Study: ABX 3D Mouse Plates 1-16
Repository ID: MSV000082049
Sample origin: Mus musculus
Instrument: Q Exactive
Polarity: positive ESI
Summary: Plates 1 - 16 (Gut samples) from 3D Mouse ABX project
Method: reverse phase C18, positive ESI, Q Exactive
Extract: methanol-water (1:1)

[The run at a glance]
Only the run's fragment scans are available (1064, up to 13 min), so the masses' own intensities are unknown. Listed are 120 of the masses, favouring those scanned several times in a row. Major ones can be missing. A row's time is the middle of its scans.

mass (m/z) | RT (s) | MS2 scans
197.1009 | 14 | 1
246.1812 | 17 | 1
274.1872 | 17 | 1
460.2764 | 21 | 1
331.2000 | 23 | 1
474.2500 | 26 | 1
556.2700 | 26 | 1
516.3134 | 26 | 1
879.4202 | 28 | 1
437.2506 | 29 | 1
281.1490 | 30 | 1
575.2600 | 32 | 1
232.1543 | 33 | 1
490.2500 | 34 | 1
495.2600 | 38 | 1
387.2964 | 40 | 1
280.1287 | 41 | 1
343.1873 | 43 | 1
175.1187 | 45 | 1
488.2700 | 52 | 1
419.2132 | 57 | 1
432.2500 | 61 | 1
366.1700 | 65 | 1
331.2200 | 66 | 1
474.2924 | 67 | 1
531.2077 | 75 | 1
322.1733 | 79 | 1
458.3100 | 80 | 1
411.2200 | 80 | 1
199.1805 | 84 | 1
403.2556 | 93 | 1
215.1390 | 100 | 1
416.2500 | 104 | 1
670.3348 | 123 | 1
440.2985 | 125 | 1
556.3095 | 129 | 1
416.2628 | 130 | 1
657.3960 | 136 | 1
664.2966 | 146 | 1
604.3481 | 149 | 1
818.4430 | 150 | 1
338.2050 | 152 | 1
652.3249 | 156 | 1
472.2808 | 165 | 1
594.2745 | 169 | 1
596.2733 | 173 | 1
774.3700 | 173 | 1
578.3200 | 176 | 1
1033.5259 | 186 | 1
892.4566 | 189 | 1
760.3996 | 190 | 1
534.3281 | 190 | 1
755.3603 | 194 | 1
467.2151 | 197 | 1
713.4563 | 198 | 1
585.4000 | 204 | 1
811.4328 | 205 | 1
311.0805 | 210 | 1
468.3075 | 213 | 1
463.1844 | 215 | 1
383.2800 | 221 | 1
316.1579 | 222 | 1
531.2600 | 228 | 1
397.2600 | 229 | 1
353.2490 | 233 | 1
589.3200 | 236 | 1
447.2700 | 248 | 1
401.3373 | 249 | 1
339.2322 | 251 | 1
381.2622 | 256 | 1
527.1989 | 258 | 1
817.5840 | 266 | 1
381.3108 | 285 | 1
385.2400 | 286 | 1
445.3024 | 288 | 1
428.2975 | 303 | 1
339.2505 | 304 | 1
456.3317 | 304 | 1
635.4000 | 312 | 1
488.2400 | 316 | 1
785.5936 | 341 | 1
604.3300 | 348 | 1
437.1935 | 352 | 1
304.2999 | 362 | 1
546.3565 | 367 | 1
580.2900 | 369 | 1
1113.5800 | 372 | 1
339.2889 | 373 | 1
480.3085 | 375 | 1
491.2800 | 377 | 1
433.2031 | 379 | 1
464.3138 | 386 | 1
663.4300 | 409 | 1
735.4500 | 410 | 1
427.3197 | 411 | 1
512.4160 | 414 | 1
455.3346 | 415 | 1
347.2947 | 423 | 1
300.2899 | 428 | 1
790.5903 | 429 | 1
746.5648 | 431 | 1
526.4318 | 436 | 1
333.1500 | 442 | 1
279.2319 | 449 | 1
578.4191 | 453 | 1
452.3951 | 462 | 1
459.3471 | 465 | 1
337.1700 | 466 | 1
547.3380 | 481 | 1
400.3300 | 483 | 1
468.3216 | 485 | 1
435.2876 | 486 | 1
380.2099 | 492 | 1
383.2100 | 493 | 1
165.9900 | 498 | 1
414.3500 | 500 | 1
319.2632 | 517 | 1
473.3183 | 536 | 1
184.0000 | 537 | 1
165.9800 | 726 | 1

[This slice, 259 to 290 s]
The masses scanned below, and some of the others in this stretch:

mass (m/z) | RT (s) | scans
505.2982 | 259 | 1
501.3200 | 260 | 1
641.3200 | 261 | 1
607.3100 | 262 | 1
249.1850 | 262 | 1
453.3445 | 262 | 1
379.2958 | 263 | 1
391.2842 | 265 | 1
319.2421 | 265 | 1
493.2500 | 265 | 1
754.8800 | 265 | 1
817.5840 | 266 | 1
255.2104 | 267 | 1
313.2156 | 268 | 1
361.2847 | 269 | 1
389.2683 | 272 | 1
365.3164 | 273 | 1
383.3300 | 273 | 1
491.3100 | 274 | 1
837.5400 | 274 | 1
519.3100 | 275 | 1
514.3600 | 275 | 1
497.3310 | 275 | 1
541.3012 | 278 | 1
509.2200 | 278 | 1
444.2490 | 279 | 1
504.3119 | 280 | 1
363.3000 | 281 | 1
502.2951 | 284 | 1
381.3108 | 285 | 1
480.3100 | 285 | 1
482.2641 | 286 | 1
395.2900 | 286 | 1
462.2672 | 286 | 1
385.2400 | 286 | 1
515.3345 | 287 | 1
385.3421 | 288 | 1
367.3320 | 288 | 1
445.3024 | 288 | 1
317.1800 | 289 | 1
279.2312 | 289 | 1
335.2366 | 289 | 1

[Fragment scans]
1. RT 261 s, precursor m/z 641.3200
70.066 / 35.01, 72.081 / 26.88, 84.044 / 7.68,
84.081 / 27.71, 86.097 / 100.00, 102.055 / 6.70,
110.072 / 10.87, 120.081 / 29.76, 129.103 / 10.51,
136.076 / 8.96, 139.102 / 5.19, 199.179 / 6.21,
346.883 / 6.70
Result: Low-mass fragments fit 136.076 C8H10NO+, 129.103 C6H13N2O+, 120.081 C8H10N+, 102.055 C4H8NO2+, 86.097 C5H12N+, 84.081 C5H10N+, 84.044 C4H6NO+, 72.081 C4H10N+, 70.066 C4H8N+. Commonly read as 120.081 (phenylalanine immonium), 86.097 (leucine or isoleucine immonium), 84.081 (lysine or pipecolate immonium), though other structures fit.

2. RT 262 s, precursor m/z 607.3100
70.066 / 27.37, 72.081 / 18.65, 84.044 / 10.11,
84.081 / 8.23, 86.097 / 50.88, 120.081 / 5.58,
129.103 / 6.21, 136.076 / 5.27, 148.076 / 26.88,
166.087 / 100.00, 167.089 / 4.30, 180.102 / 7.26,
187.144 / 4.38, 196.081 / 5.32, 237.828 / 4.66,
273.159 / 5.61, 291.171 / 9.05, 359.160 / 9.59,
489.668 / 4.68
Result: C33H43N4O7+; most likely C33H42N4O7 as [M+H]+. No structure assigned. This scan alone may not settle the call. (p = 0.74).
Peak assignments: 359.160: C19H23N2O5+; 291.171: C16H23N2O3+; 187.144: C9H19N2O2+; 180.102: C10H14NO2+; 166.087: C9H12NO2+; 148.076: C9H10NO+; 136.076: C8H10NO+; 129.103: C6H13N2O+; 120.081: C8H10N+; 86.097: C5H12N+; 84.081: C5H10N+; 84.044: C4H6NO+; 72.081: C4H10N+; 70.066: C4H8N+

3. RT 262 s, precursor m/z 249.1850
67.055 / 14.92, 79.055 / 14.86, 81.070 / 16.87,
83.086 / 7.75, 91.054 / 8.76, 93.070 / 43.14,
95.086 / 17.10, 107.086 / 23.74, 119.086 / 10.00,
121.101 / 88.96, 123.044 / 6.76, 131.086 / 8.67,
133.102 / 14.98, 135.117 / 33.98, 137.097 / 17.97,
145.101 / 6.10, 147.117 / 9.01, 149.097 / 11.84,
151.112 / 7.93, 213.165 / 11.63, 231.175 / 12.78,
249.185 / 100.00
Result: Ion formula C16H25O2+; adduct and structure open. (p = 1.00).
Peak assignments: 249.185: precursor; 231.175: C16H23O+; 213.165: C16H21+; 151.112: C10H15O+; 149.097: C10H13O+; 147.117: C11H15+; 145.101: C11H13+; 137.097: C9H13O+; 135.117: C10H15+; 133.102: C10H13+; 131.086: C10H11+; 123.044: C7H7O2+; 121.101: C9H13+; 119.086: C9H11+; 107.086: C8H11+; 95.086: C7H11+; 93.070: C7H9+; 91.054: C7H7+; 83.086: C6H11+; 81.070: C6H9+; 79.055: C6H7+; 67.055: C5H7+

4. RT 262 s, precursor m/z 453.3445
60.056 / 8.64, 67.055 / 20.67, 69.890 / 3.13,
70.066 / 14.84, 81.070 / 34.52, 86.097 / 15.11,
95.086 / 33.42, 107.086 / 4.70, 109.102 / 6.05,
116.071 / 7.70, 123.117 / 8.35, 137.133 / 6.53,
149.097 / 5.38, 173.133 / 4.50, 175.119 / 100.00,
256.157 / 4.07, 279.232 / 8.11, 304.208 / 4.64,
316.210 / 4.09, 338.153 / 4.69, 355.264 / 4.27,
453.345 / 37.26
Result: Low-mass fragments fit 137.133 C10H17+, 123.117 C9H15+, 116.071 C5H10NO2+, 109.102 C8H13+, 95.086 C7H11+, 86.097 C5H12N+, 81.070 C6H9+, 70.066 C4H8N+, 67.055 C5H7+. Commonly read as 86.097 (leucine or isoleucine immonium), though other structures fit. Candidate ion formulas, none certain: C24H45N4O4+ 0.10.

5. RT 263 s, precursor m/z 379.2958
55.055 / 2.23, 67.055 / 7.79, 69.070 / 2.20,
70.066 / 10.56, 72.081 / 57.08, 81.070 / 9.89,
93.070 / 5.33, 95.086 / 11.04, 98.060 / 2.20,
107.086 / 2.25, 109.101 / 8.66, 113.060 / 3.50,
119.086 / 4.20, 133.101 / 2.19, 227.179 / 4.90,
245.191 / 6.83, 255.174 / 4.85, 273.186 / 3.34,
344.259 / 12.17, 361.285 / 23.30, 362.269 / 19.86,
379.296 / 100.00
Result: C22H39N2O3+; most likely C22H38N2O3 as [M+H]+. No structure assigned. (p = 0.84).
Peak assignments: 379.296: precursor; 362.269: C22H36NO3+; 361.285: C22H37N2O2+; 344.259: C22H34NO2+; 245.191: C17H25O+; 119.086: C9H11+; 113.060: C6H9O2+; 109.101: C8H13+; 95.086: C7H11+; 93.070: C7H9+; 81.070: C6H9+; 72.081: C4H10N+; 70.066: C4H8N+; 67.055: C5H7+

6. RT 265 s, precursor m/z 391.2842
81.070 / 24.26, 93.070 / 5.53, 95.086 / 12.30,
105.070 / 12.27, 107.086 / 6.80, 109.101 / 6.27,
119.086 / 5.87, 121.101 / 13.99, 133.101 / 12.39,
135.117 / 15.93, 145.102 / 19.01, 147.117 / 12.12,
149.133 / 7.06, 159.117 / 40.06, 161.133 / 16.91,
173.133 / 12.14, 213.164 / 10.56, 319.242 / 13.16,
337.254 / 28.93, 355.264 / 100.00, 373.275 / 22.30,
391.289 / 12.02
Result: Ion formula C24H39O4+; adduct and structure open. (p = 1.00). Class: Steroids and steroid derivatives.
Peak assignments: 391.289: precursor; 373.275: C24H37O3+; 355.264: C24H35O2+; 337.254: C24H33O+; 319.242: C24H31+; 213.164: C16H21+; 173.133: C13H17+; 161.133: C12H17+; 159.117: C12H15+; 149.133: C11H17+; 147.117: C11H15+; 145.102: C11H13+; 135.117: C10H15+; 133.101: C10H13+; 121.101: C9H13+; 119.086: C9H11+; 109.101: C8H13+; 107.086: C8H11+; 105.070: C8H9+; 95.086: C7H11+; 93.070: C7H9+; 81.070: C6H9+

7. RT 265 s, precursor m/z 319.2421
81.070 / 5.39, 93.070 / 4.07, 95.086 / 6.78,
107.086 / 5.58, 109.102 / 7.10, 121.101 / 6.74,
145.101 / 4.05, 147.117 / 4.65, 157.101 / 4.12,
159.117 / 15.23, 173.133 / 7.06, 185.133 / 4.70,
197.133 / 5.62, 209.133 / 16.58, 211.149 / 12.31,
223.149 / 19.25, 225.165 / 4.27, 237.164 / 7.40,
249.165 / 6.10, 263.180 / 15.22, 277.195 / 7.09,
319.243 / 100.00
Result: Best ion formula, uncertain: C24H31+. (p = 0.77).
Peak assignments: 319.243: precursor; 277.195: C21H25+; 263.180: C20H23+; 249.165: C19H21+; 237.164: C18H21+; 225.165: C17H21+; 223.149: C17H19+; 211.149: C16H19+; 209.133: C16H17+; 197.133: C15H17+; 185.133: C14H17+; 173.133: C13H17+; 159.117: C12H15+; 157.101: C12H13+; 147.117: C11H15+; 145.101: C11H13+; 121.101: C9H13+; 109.102: C8H13+; 107.086: C8H11+; 95.086: C7H11+; 93.070: C7H9+; 81.070: C6H9+

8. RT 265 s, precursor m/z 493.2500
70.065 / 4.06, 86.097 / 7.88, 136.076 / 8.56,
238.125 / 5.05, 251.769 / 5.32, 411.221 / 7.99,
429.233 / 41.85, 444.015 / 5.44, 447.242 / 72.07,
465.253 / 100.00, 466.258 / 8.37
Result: Low-mass fragments fit 136.076 C8H10NO+, 86.097 C5H12N+. Candidate ion formulas, none certain: C32H33N2O3+ 0.49.

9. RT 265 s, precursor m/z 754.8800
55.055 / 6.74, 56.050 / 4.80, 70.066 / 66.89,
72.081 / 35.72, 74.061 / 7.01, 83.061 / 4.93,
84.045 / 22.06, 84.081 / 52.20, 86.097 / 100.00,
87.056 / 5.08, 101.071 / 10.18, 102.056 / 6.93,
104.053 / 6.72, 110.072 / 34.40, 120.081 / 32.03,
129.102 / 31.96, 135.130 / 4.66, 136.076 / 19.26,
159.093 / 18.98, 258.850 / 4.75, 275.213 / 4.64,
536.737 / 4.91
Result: Low-mass fragments fit 136.076 C8H10NO+, 129.102 C6H13N2O+, 120.081 C8H10N+, 102.056 C4H8NO2+, 101.071 C4H9N2O+, 87.056 C3H7N2O+, 86.097 C5H12N+, 84.081 C5H10N+, 84.045 C4H6NO+, 74.061 C3H8NO+, 72.081 C4H10N+, 70.066 C4H8N+, 55.055 C4H7+. Commonly read as 136.076 (tyrosine immonium), 120.081 (phenylalanine immonium), 86.097 (leucine or isoleucine immonium), though other structures fit.

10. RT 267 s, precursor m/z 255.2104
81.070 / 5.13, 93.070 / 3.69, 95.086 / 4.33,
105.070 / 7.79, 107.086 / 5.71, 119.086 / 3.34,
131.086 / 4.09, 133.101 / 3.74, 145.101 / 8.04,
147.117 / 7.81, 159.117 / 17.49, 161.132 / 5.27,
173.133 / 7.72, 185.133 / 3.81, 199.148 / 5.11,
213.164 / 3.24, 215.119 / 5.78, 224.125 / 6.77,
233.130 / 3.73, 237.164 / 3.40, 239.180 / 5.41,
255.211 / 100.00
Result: Ion formula C19H27+; adduct and structure open. (p = 0.96).
Peak assignments: 255.211: precursor; 239.180: C18H23+; 213.164: C16H21+; 199.148: C15H19+; 185.133: C14H17+; 173.133: C13H17+; 161.132: C12H17+; 159.117: C12H15+; 147.117: C11H15+; 145.101: C11H13+; 133.101: C10H13+; 131.086: C10H11+; 119.086: C9H11+; 107.086: C8H11+; 105.070: C8H9+; 95.086: C7H11+; 93.070: C7H9+; 81.070: C6H9+
Ranked candidates: Androsterone, CC12CCC3C(CCC4CC(O)CCC43C)C1CCC2=O as [M+H-2H2O]+: 0.17; CC12CCCC1C1=CC=C3C=CCCC3(C)C1CC2 as [M+H]+: 0.16; other: 0.67

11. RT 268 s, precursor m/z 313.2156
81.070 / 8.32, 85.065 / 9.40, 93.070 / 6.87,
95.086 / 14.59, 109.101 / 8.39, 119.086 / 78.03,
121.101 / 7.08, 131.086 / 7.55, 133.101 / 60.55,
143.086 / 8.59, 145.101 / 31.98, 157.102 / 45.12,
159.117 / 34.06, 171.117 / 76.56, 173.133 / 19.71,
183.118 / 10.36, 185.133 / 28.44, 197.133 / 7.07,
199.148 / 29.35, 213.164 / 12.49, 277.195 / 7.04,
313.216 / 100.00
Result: Best ion formula, uncertain: C21H29O2+. (p = 0.81).
Peak assignments: 313.216: precursor; 277.195: C21H25+; 213.164: C16H21+; 199.148: C15H19+; 197.133: C15H17+; 185.133: C14H17+; 183.118: C14H15+; 173.133: C13H17+; 171.117: C13H15+; 159.117: C12H15+; 157.102: C12H13+; 145.101: C11H13+; 143.086: C11H11+; 133.101: C10H13+; 131.086: C10H11+; 121.101: C9H13+; 119.086: C9H11+; 109.101: C8H13+; 95.086: C7H11+; 93.070: C7H9+; 85.065: C5H9O+; 81.070: C6H9+

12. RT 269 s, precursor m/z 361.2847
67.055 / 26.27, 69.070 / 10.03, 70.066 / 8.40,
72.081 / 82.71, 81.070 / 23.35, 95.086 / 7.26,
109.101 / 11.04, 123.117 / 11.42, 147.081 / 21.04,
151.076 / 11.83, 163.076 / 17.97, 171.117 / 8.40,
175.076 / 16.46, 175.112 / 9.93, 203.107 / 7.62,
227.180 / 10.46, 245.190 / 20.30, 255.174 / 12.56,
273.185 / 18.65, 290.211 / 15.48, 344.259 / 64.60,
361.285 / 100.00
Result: Ion formula C22H37N2O2+; adduct and structure open. (p = 0.99).
Peak assignments: 361.285: precursor; 344.259: C22H34NO2+; 290.211: C18H28NO2+; 273.185: C18H25O2+; 245.190: C17H25O+; 227.180: C17H23+; 203.107: C13H15O2+; 175.112: C12H15O+; 175.076: C11H11O2+; 171.117: C13H15+; 163.076: C10H11O2+; 151.076: C9H11O2+; 147.081: C10H11O+; 123.117: C9H15+; 109.101: C8H13+; 95.086: C7H11+; 81.070: C6H9+; 72.081: C4H10N+; 70.066: C4H8N+; 69.070: C5H9+; 67.055: C5H7+

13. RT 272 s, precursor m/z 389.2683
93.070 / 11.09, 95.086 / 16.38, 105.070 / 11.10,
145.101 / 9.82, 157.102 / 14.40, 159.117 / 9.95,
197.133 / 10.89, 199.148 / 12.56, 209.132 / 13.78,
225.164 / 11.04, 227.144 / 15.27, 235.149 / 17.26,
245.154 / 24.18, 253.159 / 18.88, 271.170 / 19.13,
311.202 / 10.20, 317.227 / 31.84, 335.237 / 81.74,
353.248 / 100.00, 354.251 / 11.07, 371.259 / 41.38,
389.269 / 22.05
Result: Ion formula C24H37O4+; adduct and structure open. (p = 1.00). Class: Steroids and steroid derivatives.
Peak assignments: 389.269: precursor; 371.259: C24H35O3+; 353.248: C24H33O2+; 335.237: C24H31O+; 317.227: C24H29+; 311.202: C21H27O2+; 271.170: C18H23O2+; 245.154: C16H21O2+; 227.144: C16H19O+; 225.164: C17H21+; 209.132: C16H17+; 199.148: C15H19+; 197.133: C15H17+; 159.117: C12H15+; 157.102: C12H13+; 145.101: C11H13+; 105.070: C8H9+; 95.086: C7H11+; 93.070: C7H9+

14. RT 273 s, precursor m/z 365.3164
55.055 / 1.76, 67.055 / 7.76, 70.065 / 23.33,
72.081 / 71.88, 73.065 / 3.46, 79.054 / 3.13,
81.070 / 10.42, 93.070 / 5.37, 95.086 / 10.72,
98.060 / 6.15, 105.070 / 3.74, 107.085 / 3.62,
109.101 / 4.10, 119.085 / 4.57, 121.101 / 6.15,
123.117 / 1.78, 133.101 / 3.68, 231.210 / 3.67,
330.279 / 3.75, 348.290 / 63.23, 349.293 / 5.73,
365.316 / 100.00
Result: Ion formula C22H41N2O2+; adduct and structure open. (p = 0.99).
Peak assignments: 365.316: precursor; 348.290: C22H38NO2+; 330.279: C22H36NO+; 231.210: C17H27+; 133.101: C10H13+; 121.101: C9H13+; 119.085: C9H11+; 109.101: C8H13+; 107.085: C8H11+; 105.070: C8H9+; 98.060: C5H8NO+; 95.086: C7H11+; 93.070: C7H9+; 81.070: C6H9+; 79.054: C6H7+; 73.065: C4H9O+; 72.081: C4H10N+; 70.065: C4H8N+; 67.055: C5H7+

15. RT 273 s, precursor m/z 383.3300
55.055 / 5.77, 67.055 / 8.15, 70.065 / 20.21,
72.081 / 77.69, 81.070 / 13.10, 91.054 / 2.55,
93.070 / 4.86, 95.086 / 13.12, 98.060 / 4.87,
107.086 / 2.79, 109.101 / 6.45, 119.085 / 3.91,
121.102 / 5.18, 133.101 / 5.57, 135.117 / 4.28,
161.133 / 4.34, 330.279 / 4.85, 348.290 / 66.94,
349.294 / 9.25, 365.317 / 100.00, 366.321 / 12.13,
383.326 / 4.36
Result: Low-mass fragments fit 133.101 C10H13+, 121.102 C9H13+, 109.101 C8H13+, 95.086 C7H11+, 81.070 C6H9+, 72.081 C4H10N+, 70.065 C4H8N+, 67.055 C5H7+, 55.055 C4H7+. Commonly read as 70.065 (proline immonium), though other structures fit.

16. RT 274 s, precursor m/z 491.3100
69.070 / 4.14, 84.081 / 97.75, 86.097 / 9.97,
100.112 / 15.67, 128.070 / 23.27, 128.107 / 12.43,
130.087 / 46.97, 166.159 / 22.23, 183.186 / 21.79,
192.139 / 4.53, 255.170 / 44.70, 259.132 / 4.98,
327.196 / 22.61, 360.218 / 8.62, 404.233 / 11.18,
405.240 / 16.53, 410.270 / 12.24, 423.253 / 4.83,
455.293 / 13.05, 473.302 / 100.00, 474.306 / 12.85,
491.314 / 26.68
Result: Best ion formula, uncertain: C27H43N2O6+. (p = 0.77).
Peak assignments: 491.314: precursor; 473.302: C27H41N2O5+; 455.293: C27H39N2O4+; 410.270: C26H36NO3+; 405.240: C22H33N2O5+; 404.233: C22H32N2O5+•; 360.218: C21H30NO4+; 327.196: C21H27O3+; 255.170: C13H23N2O3+; 192.139: C12H18NO+; 183.186: C11H23N2+; 166.159: C11H20N+; 130.087: C6H12NO2+; 128.107: C7H14NO+; 128.070: C6H10NO2+; 100.112: C6H14N+; 86.097: C5H12N+; 84.081: C5H10N+; 69.070: C5H9+

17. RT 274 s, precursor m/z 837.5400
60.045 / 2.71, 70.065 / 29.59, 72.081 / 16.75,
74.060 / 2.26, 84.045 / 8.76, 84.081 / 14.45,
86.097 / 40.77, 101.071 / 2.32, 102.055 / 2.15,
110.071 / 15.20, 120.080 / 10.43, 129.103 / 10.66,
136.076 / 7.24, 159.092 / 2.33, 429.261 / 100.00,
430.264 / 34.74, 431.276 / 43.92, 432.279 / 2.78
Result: Low-mass fragments fit 129.103 C6H13N2O+, 120.080 C8H10N+, 110.071 C5H8N3+, 86.097 C5H12N+, 84.081 C5H10N+, 84.045 C4H6NO+, 72.081 C4H10N+, 70.065 C4H8N+. Commonly read as 110.071 (histidine immonium), 86.097 (leucine or isoleucine immonium), 70.065 (proline immonium), though other structures fit.

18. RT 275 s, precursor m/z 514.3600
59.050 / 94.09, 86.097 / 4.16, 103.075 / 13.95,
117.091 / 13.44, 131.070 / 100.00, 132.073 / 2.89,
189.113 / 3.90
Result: C24H52NO10+; most likely C24H48O10 as [M+NH4]+. No structure assigned. (p = 0.98).
Peak assignments: 131.070: C6H11O3+; 117.091: C6H13O2+; 103.075: C5H11O2+; 59.050: C3H7O+
Ranked candidates for C24H48O10 [M+NH4]+: CC(O)COC(C)COC(C)COC(C)COC(C)COC(C)COC(C)COC(C)C(=O)O (in silico): 0.16; CC(O)COC(C)COC(C)COC(C)C(=O)OC(C)COC(C)COC(C)COC(C)CO: 0.08; CC(O)COC(C)COC(C)COC(C)COC(C)COC(C)COC(C)COCCC(=O)O: 0.04; other: 0.72

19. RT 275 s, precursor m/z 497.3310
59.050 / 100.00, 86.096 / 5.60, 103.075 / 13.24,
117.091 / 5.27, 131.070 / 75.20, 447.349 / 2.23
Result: Ion formula C24H49O10+; adduct and structure open. (p = 0.97).
Peak assignments: 131.070: C6H11O3+; 117.091: C6H13O2+; 103.075: C5H11O2+; 59.050: C3H7O+

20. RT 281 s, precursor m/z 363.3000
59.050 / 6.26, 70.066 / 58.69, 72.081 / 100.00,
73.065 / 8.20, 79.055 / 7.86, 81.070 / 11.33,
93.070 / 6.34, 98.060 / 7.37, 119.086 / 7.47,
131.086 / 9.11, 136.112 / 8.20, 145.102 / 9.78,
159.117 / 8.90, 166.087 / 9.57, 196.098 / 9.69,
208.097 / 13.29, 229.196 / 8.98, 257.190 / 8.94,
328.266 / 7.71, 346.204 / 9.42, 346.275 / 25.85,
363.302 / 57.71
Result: Best ion formula, uncertain: C22H39N2O2+. (p = 0.76).
Peak assignments: 363.302: precursor; 346.275: C22H36NO2+; 229.196: C17H25+; 166.087: C9H12NO2+; 159.117: C12H15+; 145.102: C11H13+; 136.112: C9H14N+; 131.086: C10H11+; 119.086: C9H11+; 98.060: C5H8NO+; 93.070: C7H9+; 81.070: C6H9+; 79.055: C6H7+; 73.065: C4H9O+; 72.081: C4H10N+; 70.066: C4H8N+; 59.050: C3H7O+

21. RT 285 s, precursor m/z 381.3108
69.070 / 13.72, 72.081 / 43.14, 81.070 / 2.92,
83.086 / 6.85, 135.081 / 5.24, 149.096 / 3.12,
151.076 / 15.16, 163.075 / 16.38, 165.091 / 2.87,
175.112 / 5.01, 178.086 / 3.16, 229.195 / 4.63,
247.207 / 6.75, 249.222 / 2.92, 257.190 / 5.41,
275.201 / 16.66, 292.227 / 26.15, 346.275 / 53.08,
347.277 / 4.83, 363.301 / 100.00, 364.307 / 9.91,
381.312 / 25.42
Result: C22H41N2O3+; most likely C22H40N2O3 as [M+H]+. No structure assigned. (p = 0.95).
Peak assignments: 381.312: precursor; 363.301: C22H39N2O2+; 346.275: C22H36NO2+; 292.227: C18H30NO2+; 247.207: C17H27O+; 175.112: C12H15O+; 163.075: C10H11O2+; 151.076: C9H11O2+; 135.081: C9H11O+; 83.086: C6H11+; 72.081: C4H10N+; 69.070: C5H9+

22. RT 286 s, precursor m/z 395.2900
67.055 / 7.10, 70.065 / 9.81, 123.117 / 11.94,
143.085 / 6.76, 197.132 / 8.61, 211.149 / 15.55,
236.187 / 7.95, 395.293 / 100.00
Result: Best ion formula, uncertain: C22H39N2O4+. (p = 0.75).
Peak assignments: 395.293: precursor; 236.187: C11H26NO4+; 211.149: C16H19+; 197.132: C15H17+; 143.085: C11H11+; 123.117: C9H15+; 70.065: C4H8N+; 67.055: C5H7+

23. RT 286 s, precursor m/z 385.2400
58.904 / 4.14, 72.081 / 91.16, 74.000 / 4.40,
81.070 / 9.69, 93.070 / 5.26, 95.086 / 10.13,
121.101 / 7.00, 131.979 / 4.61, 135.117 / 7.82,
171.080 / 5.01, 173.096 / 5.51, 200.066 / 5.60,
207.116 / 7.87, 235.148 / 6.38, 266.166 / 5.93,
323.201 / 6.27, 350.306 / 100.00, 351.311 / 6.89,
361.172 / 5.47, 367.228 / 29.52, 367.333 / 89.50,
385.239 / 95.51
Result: Low-mass fragments fit 135.117 C10H15+, 121.101 C9H13+, 95.086 C7H11+, 93.070 C7H9+, 81.070 C6H9+, 72.081 C4H10N+.

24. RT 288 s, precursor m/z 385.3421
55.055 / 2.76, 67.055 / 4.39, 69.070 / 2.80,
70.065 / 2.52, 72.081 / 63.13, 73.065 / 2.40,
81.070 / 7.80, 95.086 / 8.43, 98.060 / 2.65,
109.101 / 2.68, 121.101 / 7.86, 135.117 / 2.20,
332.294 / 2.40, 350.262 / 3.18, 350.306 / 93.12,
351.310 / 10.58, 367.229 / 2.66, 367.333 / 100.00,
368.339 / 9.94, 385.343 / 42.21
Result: C22H45N2O3+; most likely C22H44N2O3 as [M+H]+. No structure assigned. (p = 0.98).
Peak assignments: 385.343: precursor; 367.333: C22H43N2O2+; 350.306: C22H40NO2+; 121.101: C9H13+; 95.086: C7H11+; 81.070: C6H9+; 72.081: C4H10N+; 67.055: C5H7+

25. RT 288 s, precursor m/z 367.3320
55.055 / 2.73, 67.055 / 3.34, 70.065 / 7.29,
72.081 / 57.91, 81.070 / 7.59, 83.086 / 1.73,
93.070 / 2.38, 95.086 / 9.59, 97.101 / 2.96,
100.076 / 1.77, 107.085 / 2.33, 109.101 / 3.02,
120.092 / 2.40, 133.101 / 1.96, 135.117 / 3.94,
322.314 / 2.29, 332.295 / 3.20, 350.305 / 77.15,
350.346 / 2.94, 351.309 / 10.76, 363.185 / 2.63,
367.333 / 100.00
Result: Appears at about the same time as scan 24, and together they fit one molecule, C22H44N2O3, as [M+H]+ there and [M+H-H2O]+ here. That would make the ion C22H43N2O2+.
Peak assignments: 367.333: precursor; 350.305: C22H40NO2+; 332.295: C22H38NO+; 135.117: C10H15+; 95.086: C7H11+; 81.070: C6H9+; 72.081: C4H10N+; 70.065: C4H8N+; 67.055: C5H7+

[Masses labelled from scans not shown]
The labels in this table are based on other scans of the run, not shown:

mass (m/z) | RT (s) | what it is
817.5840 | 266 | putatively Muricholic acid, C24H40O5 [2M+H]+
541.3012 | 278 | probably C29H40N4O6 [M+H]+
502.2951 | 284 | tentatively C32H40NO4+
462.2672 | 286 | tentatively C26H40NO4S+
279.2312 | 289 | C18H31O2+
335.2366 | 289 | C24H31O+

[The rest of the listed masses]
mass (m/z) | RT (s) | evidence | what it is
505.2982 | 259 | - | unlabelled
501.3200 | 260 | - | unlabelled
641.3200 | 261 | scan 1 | unlabelled
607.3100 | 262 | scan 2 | probably C33H42N4O7 [M+H]+
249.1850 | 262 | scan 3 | C16H25O2+
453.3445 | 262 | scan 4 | unlabelled
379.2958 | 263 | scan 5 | probably C22H38N2O3 [M+H]+
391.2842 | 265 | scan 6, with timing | probably [M+H-H2O]+ of the molecule that gives 817.5840 (putatively Muricholic acid)
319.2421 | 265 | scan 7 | tentatively C24H31+
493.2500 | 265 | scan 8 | unlabelled
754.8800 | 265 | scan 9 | unlabelled
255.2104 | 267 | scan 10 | C19H27+
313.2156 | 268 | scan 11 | tentatively C21H29O2+
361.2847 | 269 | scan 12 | C22H37N2O2+
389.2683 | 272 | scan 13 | C24H37O4+
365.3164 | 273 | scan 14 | C22H41N2O2+
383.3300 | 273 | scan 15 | unlabelled
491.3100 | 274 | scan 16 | tentatively C27H43N2O6+
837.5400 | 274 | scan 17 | unlabelled
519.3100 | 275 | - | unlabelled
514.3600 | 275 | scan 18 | probably C24H48O10 [M+NH4]+
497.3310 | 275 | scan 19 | C24H49O10+
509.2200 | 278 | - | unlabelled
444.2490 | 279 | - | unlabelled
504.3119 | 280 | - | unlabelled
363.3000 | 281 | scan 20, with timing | probably [M+H-H2O]+ of the molecule that gives 381.3108 (C22H40N2O3)
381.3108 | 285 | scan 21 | probably C22H40N2O3 [M+H]+
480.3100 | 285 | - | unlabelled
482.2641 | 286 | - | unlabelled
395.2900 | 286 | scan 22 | tentatively C22H39N2O4+
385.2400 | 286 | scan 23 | unlabelled
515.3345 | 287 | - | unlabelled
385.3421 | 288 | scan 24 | probably C22H44N2O3 [M+H]+
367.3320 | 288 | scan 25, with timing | probably [M+H-H2O]+ of the molecule that gives 385.3421 (C22H44N2O3)
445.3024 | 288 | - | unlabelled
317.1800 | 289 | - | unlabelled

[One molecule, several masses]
- At 266 s, 2 masses probably come from one molecule, putatively Muricholic acid (C24H40O5): 817.5840 [2M+H]+ and 391.2842 [M+H-H2O]+.
- At 285 s, 2 masses probably come from one molecule, C22H40N2O3: 381.3108 [M+H]+ and 363.3000 [M+H-H2O]+.
- At 288 s, 2 masses probably come from one molecule, C22H44N2O3: 385.3421 [M+H]+ and 367.3320 [M+H-H2O]+.